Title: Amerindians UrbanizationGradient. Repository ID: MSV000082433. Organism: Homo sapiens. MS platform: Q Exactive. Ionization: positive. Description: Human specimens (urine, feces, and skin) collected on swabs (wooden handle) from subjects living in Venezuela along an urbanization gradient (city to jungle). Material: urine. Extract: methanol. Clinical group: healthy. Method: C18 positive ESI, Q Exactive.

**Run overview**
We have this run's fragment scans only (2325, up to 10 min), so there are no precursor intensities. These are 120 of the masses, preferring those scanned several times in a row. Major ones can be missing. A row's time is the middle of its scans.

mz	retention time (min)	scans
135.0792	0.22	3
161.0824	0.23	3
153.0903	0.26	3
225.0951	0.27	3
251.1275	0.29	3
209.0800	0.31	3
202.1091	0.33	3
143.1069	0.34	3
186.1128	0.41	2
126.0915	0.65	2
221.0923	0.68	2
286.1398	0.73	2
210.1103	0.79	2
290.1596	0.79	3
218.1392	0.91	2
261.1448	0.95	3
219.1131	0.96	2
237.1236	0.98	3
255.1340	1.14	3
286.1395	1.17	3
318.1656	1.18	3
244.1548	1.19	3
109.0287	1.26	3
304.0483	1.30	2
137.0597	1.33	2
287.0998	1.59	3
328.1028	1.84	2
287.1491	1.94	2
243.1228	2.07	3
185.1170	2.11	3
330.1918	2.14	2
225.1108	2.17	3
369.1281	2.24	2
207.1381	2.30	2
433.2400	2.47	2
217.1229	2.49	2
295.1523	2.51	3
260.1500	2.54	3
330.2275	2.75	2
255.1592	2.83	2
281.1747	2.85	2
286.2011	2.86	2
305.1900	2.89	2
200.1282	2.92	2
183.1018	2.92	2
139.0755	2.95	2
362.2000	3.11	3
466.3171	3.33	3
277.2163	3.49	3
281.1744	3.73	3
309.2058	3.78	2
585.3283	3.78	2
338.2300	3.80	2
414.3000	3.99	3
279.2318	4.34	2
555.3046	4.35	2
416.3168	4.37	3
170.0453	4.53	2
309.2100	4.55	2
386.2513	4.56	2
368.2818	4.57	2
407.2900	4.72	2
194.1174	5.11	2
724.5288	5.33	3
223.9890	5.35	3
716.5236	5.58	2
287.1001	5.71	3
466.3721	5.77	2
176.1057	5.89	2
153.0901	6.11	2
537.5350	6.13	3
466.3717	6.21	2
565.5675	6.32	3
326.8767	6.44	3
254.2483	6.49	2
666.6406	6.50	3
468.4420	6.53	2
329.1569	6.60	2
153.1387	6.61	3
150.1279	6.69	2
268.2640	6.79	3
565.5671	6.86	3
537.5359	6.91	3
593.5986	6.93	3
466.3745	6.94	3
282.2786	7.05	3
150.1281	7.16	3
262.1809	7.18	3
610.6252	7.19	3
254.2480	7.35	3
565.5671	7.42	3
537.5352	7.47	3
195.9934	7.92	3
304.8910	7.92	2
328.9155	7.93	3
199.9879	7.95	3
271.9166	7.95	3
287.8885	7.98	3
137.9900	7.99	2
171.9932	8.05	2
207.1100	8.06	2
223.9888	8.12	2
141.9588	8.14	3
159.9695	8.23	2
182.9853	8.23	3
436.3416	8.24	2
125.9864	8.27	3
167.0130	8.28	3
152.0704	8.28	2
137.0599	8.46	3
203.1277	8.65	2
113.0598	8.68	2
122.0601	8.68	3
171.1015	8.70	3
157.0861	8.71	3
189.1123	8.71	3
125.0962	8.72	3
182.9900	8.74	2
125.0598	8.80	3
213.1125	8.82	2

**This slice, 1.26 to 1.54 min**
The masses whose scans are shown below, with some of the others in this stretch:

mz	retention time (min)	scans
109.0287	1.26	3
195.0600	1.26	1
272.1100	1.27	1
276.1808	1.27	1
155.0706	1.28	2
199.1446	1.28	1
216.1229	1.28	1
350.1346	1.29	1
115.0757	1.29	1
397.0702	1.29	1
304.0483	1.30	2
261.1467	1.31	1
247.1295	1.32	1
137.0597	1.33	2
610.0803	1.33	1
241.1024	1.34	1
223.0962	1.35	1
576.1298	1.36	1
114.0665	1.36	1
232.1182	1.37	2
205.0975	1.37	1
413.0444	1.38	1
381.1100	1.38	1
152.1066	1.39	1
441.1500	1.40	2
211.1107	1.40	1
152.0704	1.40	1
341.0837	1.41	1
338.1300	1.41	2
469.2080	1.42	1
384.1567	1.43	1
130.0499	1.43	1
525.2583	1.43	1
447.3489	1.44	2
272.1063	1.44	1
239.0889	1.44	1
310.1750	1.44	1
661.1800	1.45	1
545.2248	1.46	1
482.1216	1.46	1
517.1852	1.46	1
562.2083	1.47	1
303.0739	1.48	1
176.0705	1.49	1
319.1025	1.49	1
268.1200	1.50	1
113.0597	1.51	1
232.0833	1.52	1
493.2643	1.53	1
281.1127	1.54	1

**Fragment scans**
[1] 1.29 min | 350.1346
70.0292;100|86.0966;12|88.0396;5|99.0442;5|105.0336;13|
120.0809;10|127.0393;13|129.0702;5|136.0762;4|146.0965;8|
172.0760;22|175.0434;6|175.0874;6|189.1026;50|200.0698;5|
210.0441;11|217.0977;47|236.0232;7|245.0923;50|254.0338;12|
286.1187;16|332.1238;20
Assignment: Ion C16H20N3O6+, likely [M+H]+ of C16H19N3O6; structure open.
Assigned peaks: 70.0292 = C3H4NO+ | 86.0966 = C5H12N+ | 88.0396 = C3H6NO2+ | 99.0442 = C5H7O2+ | 105.0336 = C7H5O+ | 120.0809 = C8H10N+ | 127.0393 = C6H7O3+ | 129.0702 = C10H9+ | 136.0762 = C8H10NO+ | 146.0965 = C10H12N+ | 172.0760 = C11H10NO+ (C5H10N2O5 lost) | 175.0874 = C10H11N2O+ (C6H9NO5 lost) | 189.1026 = C11H13N2O+ (C5H7NO5 lost) | 200.0698 = C12H10NO2+ (C4H10N2O4 lost) | 217.0977 = C12H13N2O2+ (C4H7NO4 lost) | 245.0923 = C13H13N2O3+ (C3H7NO3 lost) | 286.1187 = C15H16N3O3+ (CH2O2 + H2O lost) | 332.1238 = C16H18N3O5+ (H2O lost)
Structure candidates, most likely first: O=C(CC1NC(=O)C(Cc2ccccc2)NC1=O)NC(CO)C(=O)O as [M+H]+ (in silico) 0.14 | C=C(NC(=O)C(Cc1ccccc1)NC(=O)C(N)CC(=O)O)C(=O)O as [M+H]+ (in silico) 0.06 | Asp-Phe-Ser, NC(CC(=O)O)C(=O)NC(Cc1ccccc1)C(=O)NC(CO)C(=O)O as [M+H-H2O]+ 0.05 | something else 0.75

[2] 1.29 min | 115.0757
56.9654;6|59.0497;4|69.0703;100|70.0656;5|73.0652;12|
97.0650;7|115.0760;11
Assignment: Ion formula C6H11O2+; adduct and structure open. Class: Lactones.
Assigned peaks: 59.0497 = C3H7O+ (C3H4O lost) | 69.0703 = C5H9+ (CH2O2 lost) | 73.0652 = C4H9O+ (C2H2O lost) | 97.0650 = C6H9O+ (H2O lost) | 115.0760 = precursor

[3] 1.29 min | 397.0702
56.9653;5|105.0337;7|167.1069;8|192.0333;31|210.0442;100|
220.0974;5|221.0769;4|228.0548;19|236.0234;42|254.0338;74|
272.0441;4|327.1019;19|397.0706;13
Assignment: Candidate ion formulas, none certain: C16H17N2O8S+ 0.49. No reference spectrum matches.

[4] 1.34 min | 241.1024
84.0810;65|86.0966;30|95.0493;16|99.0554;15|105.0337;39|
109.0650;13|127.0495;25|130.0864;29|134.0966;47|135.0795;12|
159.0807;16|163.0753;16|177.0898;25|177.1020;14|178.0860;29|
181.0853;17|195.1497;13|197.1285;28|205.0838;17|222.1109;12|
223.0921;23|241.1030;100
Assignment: Losses from the precursor: H2O to 223.0921. By mass alone: 134.0966 C9H12N+, 99.0554 C4H7N2O+, 86.0966 C5H12N+, 84.0810 C5H10N+. Possible markers: 86.0966 (leucine or isoleucine immonium), 84.0810 (lysine or pipecolate immonium). No confident formula. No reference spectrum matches.

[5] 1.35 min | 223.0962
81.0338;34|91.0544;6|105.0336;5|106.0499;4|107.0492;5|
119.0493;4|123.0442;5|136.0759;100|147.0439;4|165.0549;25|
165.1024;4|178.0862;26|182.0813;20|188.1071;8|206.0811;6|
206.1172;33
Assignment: Ion formula probably C12H15O4+. Possibly formed in the source. Much of the strong signal is not assigned to this ion.

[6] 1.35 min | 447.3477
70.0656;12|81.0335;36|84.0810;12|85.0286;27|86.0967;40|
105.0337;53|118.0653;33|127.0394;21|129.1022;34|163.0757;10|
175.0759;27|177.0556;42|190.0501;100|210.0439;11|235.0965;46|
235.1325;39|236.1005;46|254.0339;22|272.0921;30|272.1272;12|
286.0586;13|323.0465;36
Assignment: By mass alone: 127.0394 C6H7O3+, 118.0653 C8H8N+, 86.0967 C5H12N+, 85.0286 C4H5O2+, 84.0810 C5H10N+, 70.0656 C4H8N+. Possible markers: 86.0967 (leucine or isoleucine immonium). No confident formula. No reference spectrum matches.

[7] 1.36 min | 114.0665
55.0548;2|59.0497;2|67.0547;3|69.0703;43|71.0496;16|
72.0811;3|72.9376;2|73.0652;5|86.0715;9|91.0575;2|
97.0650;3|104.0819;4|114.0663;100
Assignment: Ion formula probably C4H8N3O+. This scan alone may not settle the call.

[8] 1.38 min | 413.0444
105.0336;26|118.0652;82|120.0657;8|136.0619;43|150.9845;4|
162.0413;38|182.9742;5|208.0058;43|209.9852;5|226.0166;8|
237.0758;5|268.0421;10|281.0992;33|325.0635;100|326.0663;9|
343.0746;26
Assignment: By mass alone: 120.0657 C4H10NO3+, 118.0652 C8H8N+. No confident formula. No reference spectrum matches.

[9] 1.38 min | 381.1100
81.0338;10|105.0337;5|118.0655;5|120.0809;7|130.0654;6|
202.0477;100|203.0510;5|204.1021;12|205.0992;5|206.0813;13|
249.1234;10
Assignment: By mass alone: 130.0654 C9H8N+, 120.0809 C8H10N+, 118.0655 C8H8N+, 81.0338 C5H5O+. No confident formula. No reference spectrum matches.

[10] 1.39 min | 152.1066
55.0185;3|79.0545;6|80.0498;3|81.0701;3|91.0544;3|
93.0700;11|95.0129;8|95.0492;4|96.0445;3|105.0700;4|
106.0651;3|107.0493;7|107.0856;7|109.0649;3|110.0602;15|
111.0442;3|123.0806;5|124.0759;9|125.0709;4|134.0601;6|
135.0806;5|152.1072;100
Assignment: Ion formula probably C9H14NO+.
Assigned peaks: 55.0185 = C3H3O+ (C6H11N lost) | 79.0545 = C6H7+ (C3H7NO lost) | 80.0498 = C5H6N+ (C4H8O lost) | 81.0701 = C6H9+ (C3H5NO lost) | 91.0544 = C7H7+ (C2H7NO lost) | 93.0700 = C7H9+ (C2H5NO lost) | 95.0492 = C6H7O+ (C3H7N lost) | 96.0445 = C5H6NO+ (C4H8 lost) | 105.0700 = C8H9+ (CH5NO lost) | 106.0651 = C7H8N+ (C2H6O lost) | 107.0493 = C7H7O+ (C2H7N lost) | 107.0856 = C8H11+ (CH3NO lost) | 109.0649 = C7H9O+ (C2H5N lost) | 110.0602 = C6H8NO+ (C3H6 lost) | 123.0806 = C8H11O+ (CH3N lost) | 124.0759 = C7H10NO+ (C2H4 lost) | 135.0806 = C9H11O+ (NH3 lost) | 152.1072 = precursor

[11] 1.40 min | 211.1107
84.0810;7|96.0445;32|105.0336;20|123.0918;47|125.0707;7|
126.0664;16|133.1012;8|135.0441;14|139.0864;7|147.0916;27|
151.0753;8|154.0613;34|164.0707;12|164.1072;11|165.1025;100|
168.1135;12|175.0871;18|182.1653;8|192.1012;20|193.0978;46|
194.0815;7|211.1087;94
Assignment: Ion C10H15N2O3+, likely [M+H]+ of C10H14N2O3; structure open.
Assigned peaks: 84.0810 = C5H10N+ (C5H5NO3 lost) | 96.0445 = C5H6NO+ (C5H9NO2 lost) | 105.0336 = C7H5O+ (C3H10N2O2 lost) | 123.0918 = C7H11N2+ (C3H4O3 lost) | 125.0707 = C6H9N2O+ (C4H6O2 lost) | 135.0441 = C8H7O2+ (C2H8N2O lost) | 139.0864 = C7H11N2O+ (C3H4O2 lost) | 147.0916 = C9H11N2+ (CH2O2 + H2O lost) | 151.0753 = C9H11O2+ (CH4N2O lost) | 164.0707 = C9H10NO2+ (CH5NO lost) | 165.1025 = C9H13N2O+ (CH2O2 lost) | 175.0871 = C10H11N2O+ (2 H2O lost) | 193.0978 = C10H13N2O2+ (H2O lost) | 194.0815 = C10H12NO3+ (NH3 lost) | 211.1087 = precursor

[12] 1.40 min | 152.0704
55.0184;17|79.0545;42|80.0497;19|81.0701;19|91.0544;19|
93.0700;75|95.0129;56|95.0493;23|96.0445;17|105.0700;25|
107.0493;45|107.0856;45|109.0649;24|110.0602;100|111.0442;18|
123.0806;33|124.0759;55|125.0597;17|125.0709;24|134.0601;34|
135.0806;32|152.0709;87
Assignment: Ion C8H10NO2+, likely [M+H]+ of C8H9NO2; structure open.
Assigned peaks: 55.0184 = C3H3O+ (C5H7NO lost) | 79.0545 = C6H7+ (C2H3NO2 lost) | 80.0497 = C5H6N+ (C3H4O2 lost) | 81.0701 = C6H9+ (C2HNO2 lost) | 91.0544 = C7H7+ (CH3NO2 lost) | 93.0700 = C7H9+ (CHNO2 lost) | 95.0129 = C5H3O2+ (C3H7N lost) | 95.0493 = C6H7O+ (C2H3NO lost) | 96.0445 = C5H6NO+ (C3H4O lost) | 107.0493 = C7H7O+ (CH3NO lost) | 109.0649 = C7H9O+ (HNCO lost) | 110.0602 = C6H8NO+ (C2H2O lost) | 111.0442 = C6H7O2+ (C2H3N lost) | 124.0759 = C7H10NO+ (CO lost) | 125.0597 = C7H9O2+ (HCN lost) | 134.0601 = C8H8NO+ (H2O lost) | 152.0709 = precursor
Structure candidates for C8H9NO2 [M+H]+, most likely first: Acetaminophen, CC(=O)Nc1ccc(O)cc1 0.19 | 1,2,3,6-Tetrahydrophthalimide, O=C1NC(=O)C2CC=CCC12 0.11 | 2-Acetamidophenol, CC(=O)Nc1ccccc1O 0.05 | something else 0.65

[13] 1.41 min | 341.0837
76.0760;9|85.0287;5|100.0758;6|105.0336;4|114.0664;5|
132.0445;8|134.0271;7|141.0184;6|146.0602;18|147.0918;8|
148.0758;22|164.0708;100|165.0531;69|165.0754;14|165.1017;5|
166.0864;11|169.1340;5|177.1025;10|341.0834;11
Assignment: Ion formula probably C13H18NaO9+. This ion alone may not settle the call. Much of the strong signal is not assigned to this ion.

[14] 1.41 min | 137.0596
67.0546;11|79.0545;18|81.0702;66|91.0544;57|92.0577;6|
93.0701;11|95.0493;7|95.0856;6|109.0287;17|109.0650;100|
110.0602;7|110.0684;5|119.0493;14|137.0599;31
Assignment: Ion formula C8H9O2+; adduct and structure open.
Assigned peaks: 67.0546 = C5H7+ (C3H2O2 lost) | 79.0545 = C6H7+ (C2H2O2 lost) | 81.0702 = C6H9+ (C2O2 lost) | 91.0544 = C7H7+ (CH2O2 lost) | 93.0701 = C7H9+ (CO2 lost) | 95.0493 = C6H7O+ (C2H2O lost) | 109.0287 = C6H5O2+ (C2H4 lost) | 109.0650 = C7H9O+ (CO lost) | 119.0493 = C8H7O+ (H2O lost) | 137.0599 = precursor

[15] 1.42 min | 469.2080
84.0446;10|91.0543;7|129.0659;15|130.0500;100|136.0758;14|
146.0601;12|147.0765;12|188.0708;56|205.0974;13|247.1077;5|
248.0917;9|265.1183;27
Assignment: Ion formula probably C24H29N4O6+.
Assigned peaks: 84.0446 = C4H6NO+ | 91.0543 = C7H7+ | 129.0659 = C5H9N2O2+ | 130.0500 = C5H8NO3+ | 136.0758 = C8H10NO+ | 146.0601 = C9H8NO+ | 147.0765 = C5H11N2O3+ | 188.0708 = C11H10NO2+ | 205.0974 = C11H13N2O2+ | 247.1077 = C13H15N2O3+ | 248.0917 = C13H14NO4+ | 265.1183 = C13H17N2O4+

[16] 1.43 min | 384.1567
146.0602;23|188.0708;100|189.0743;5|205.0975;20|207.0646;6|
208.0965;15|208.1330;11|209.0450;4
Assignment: Ion formula probably C20H22N3O5+.
Assigned peaks: 146.0602 = C9H8NO+ | 188.0708 = C11H10NO2+ (C9H12N2O3 lost) | 205.0975 = C11H13N2O2+ (C9H9NO3 lost) | 207.0646 = C11H11O4+ (C9H11N3O lost) | 208.0965 = C11H14NO3+ (C9H8N2O2 lost) | 208.1330 = C12H18NO2+ (C8H4N2O3 lost) | 209.0450 = C10H9O5+ (C10H13N3 lost)

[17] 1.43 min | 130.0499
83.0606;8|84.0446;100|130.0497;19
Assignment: Ion formula C5H8NO3+; adduct and structure open. Possibly formed in the source.
Assigned peaks: 84.0446 = C4H6NO+ (CH2O2 lost) | 130.0497 = precursor

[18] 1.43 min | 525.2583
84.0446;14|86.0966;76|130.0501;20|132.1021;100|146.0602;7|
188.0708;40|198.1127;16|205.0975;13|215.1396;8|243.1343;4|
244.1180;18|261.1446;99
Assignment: By mass alone: 130.0501 C5H8NO3+, 86.0966 C5H12N+, 84.0446 C4H6NO+. Possible markers: 86.0966 (leucine or isoleucine immonium). No confident formula. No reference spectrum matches.

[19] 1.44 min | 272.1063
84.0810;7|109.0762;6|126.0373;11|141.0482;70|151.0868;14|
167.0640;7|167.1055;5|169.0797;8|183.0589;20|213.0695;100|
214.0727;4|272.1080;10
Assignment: Level 4: C11H17N3O3S | [M+H]+.
Assigned peaks: 84.0810 = C5H10N+ (C6H8N2O3S lost) | 109.0762 = C6H9N2+ (C5H9NO3S lost) | 126.0373 = C6H8NS+ (C5H10N2O3 lost) | 141.0482 = C6H9N2S+ (C5H9NO3 lost) | 151.0868 = C8H11N2O+ (C3H7NO2S lost) | 167.0640 = C8H11N2S+ (C3H7NO3 lost) | 169.0797 = C8H13N2S+ (C3H5NO3 lost) | 183.0589 = C8H11N2OS+ (C3H7NO2 lost) | 213.0695 = C9H13N2O2S+ (C2H5NO lost) | 272.1080 = precursor

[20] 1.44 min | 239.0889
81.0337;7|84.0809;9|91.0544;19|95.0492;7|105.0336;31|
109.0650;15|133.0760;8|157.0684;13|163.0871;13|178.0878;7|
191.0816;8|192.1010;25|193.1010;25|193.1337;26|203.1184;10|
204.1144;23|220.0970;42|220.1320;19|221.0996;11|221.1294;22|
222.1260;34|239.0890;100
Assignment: By mass alone: 133.0760 C8H9N2+, 84.0809 C5H10N+, 81.0337 C5H5O+. Possible markers: 84.0809 (lysine or pipecolate immonium). No confident formula. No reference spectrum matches.

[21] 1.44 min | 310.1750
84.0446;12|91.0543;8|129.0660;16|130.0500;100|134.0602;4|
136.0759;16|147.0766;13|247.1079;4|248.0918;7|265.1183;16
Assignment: Ion formula probably C15H24N3O4+. Class: Carboxylic acids and derivatives.
Assigned peaks: 84.0446 = C4H6NO+ | 91.0543 = C7H7+ | 129.0660 = C5H9N2O2+ (C10H15NO2 lost) | 130.0500 = C5H8NO3+ (C10H16N2O lost) | 134.0602 = C8H8NO+ (C7H16N2O3 lost) | 136.0759 = C8H10NO+ (C7H14N2O3 lost) | 147.0766 = C5H11N2O3+ (C10H13NO lost) | 247.1079 = C13H15N2O3+ | 265.1183 = C13H17N2O4+ (C2H7N lost)

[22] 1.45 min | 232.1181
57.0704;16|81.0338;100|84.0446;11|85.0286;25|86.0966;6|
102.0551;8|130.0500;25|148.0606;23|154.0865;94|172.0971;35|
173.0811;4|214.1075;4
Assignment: Ion formula C10H18NO5+; adduct and structure open.
Assigned peaks: 57.0704 = C4H9+ (C6H9NO5 lost) | 81.0338 = C5H5O+ (C5H13NO4 lost) | 84.0446 = C4H6NO+ (C6H12O4 lost) | 85.0286 = C4H5O2+ (C6H13NO3 lost) | 86.0966 = C5H12N+ (C5H6O5 lost) | 102.0551 = C4H8NO2+ (C6H10O3 lost) | 130.0500 = C5H8NO3+ (C5H10O2 lost) | 148.0606 = C5H10NO4+ (C5H8O lost) | 154.0865 = C8H12NO2+ (C2H6O3 lost) | 172.0971 = C8H14NO3+ (C2H4O2 lost) | 173.0811 = C8H13O4+ (C2H5NO lost) | 214.1075 = C10H16NO4+ (H2O lost)

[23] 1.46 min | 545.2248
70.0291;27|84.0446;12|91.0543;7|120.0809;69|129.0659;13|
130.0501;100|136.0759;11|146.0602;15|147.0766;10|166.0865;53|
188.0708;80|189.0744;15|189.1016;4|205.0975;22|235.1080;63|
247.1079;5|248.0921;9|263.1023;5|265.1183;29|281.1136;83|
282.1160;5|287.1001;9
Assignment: Ion formula probably C26H33N4O9+.
Assigned peaks: 70.0291 = C3H4NO+ | 84.0446 = C4H6NO+ | 91.0543 = C7H7+ | 120.0809 = C8H10N+ | 129.0659 = C5H9N2O2+ | 130.0501 = C5H8NO3+ | 136.0759 = C8H10NO+ | 146.0602 = C9H8NO+ | 147.0766 = C5H11N2O3+ | 166.0865 = C9H12NO2+ | 188.0708 = C11H10NO2+ | 189.1016 = C11H13N2O+ | 205.0975 = C11H13N2O2+ | 235.1080 = C12H15N2O3+ | 247.1079 = C13H15N2O3+ | 248.0921 = C13H14NO4+ | 263.1023 = C13H15N2O4+ | 265.1183 = C13H17N2O4+ | 281.1136 = C13H17N2O5+ | 287.1001 = C10H15N4O6+

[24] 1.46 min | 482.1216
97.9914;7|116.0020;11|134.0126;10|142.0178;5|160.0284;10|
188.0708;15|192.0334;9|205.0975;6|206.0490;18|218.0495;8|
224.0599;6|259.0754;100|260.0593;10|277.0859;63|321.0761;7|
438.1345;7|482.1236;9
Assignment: Candidate ion formulas, none certain: C21H25NO10P+ 0.44. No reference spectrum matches.

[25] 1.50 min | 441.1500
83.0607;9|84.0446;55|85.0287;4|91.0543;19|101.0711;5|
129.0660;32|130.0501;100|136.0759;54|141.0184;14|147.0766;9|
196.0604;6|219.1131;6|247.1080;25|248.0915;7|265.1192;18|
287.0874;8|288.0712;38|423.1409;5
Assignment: Ion C19H25N2O10+, likely [M+H]+ of C19H24N2O10; structure open.
Assigned peaks: 83.0607 = C4H7N2+ | 84.0446 = C4H6NO+ | 85.0287 = C4H5O2+ | 91.0543 = C7H7+ | 101.0711 = C4H9N2O+ | 129.0660 = C5H9N2O2+ | 130.0501 = C5H8NO3+ | 136.0759 = C8H10NO+ | 141.0184 = C6H5O4+ | 147.0766 = C5H11N2O3+ | 196.0604 = C9H10NO4+ | 219.1131 = C12H15N2O2+ | 247.1080 = C13H15N2O3+ (C6H10O7 lost) | 248.0915 = C13H14NO4+ (C6H11NO6 lost) | 265.1192 = C13H17N2O4+ (C6H8O6 lost) | 287.0874 = C11H15N2O7+ (C8H10O3 lost) | 288.0712 = C11H14NO8+ (C8H11NO2 lost) | 423.1409 = C19H23N2O9+ (H2O lost)
Structure candidates for C19H24N2O10 [M+H]+, most likely first: NC(=O)CCC(NC(=O)Cc1ccccc1)C(=O)OC1OC(C(=O)O)C(O)C(O)C1O (in silico) 0.13 | something else 0.87

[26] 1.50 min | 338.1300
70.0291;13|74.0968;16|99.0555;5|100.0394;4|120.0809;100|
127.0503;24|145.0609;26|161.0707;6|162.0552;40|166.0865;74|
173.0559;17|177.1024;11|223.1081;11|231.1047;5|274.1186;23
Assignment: By mass alone: 173.0559 C6H9N2O4+, 145.0609 C5H9N2O3+, 127.0503 C5H7N2O2+, 120.0809 C8H10N+, 99.0555 C4H7N2O+, 74.0968 C4H12N+, 70.0291 C3H4NO+. Possible markers: 120.0809 (phenylalanine immonium). No confident formula. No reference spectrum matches.

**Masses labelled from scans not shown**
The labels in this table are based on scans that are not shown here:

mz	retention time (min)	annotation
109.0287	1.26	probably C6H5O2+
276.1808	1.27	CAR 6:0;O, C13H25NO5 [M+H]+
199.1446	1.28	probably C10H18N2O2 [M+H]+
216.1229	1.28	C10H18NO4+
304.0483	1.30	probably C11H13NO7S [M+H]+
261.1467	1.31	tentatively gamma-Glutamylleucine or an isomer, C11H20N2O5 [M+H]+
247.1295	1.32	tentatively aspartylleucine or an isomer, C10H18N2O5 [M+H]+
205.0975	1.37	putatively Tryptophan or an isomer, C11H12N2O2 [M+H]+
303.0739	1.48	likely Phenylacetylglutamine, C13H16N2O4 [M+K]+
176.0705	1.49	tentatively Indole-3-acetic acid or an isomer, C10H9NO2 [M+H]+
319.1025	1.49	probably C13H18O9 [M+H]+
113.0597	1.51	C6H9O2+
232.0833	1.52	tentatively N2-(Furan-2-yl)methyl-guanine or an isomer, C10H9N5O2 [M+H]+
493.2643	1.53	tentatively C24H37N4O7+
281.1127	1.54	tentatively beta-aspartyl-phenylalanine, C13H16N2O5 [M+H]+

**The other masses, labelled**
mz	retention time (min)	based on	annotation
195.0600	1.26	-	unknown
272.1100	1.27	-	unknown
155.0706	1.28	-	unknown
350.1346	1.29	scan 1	probably C16H19N3O6 [M+H]+
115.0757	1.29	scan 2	C6H11O2+
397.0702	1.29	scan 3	unknown
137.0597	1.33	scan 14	C8H9O2+
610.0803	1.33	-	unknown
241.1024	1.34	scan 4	unknown
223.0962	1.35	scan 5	tentatively C12H15O4+ (the spectrum may be mixed)
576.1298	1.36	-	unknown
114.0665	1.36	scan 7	tentatively C4H8N3O+
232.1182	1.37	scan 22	C10H18NO5+
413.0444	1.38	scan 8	unknown
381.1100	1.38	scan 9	unknown
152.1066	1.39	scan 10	tentatively C9H14NO+
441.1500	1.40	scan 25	probably C19H24N2O10 [M+H]+
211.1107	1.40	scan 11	probably C10H14N2O3 [M+H]+
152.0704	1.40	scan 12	probably C8H9NO2 [M+H]+
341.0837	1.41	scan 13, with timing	probably [M+Na]+ of the molecule that gives 319.1025 (C13H18O9)
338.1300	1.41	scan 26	unknown
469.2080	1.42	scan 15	tentatively C24H29N4O6+
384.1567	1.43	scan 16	tentatively C20H22N3O5+
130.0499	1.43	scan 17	C5H8NO3+
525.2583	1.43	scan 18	unknown
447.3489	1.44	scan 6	unknown
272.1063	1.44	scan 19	probably C11H17N3O3S [M+H]+
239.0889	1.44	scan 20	unknown
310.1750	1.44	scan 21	tentatively C15H24N3O4+
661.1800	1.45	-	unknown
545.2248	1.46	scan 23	tentatively C26H33N4O9+
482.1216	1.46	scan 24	unknown
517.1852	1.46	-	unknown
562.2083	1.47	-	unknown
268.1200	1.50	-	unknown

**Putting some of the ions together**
- At 1.49 min, 2 masses probably come from one molecule, C13H18O9: 319.1025 [M+H]+ and 341.0837 [M+Na]+.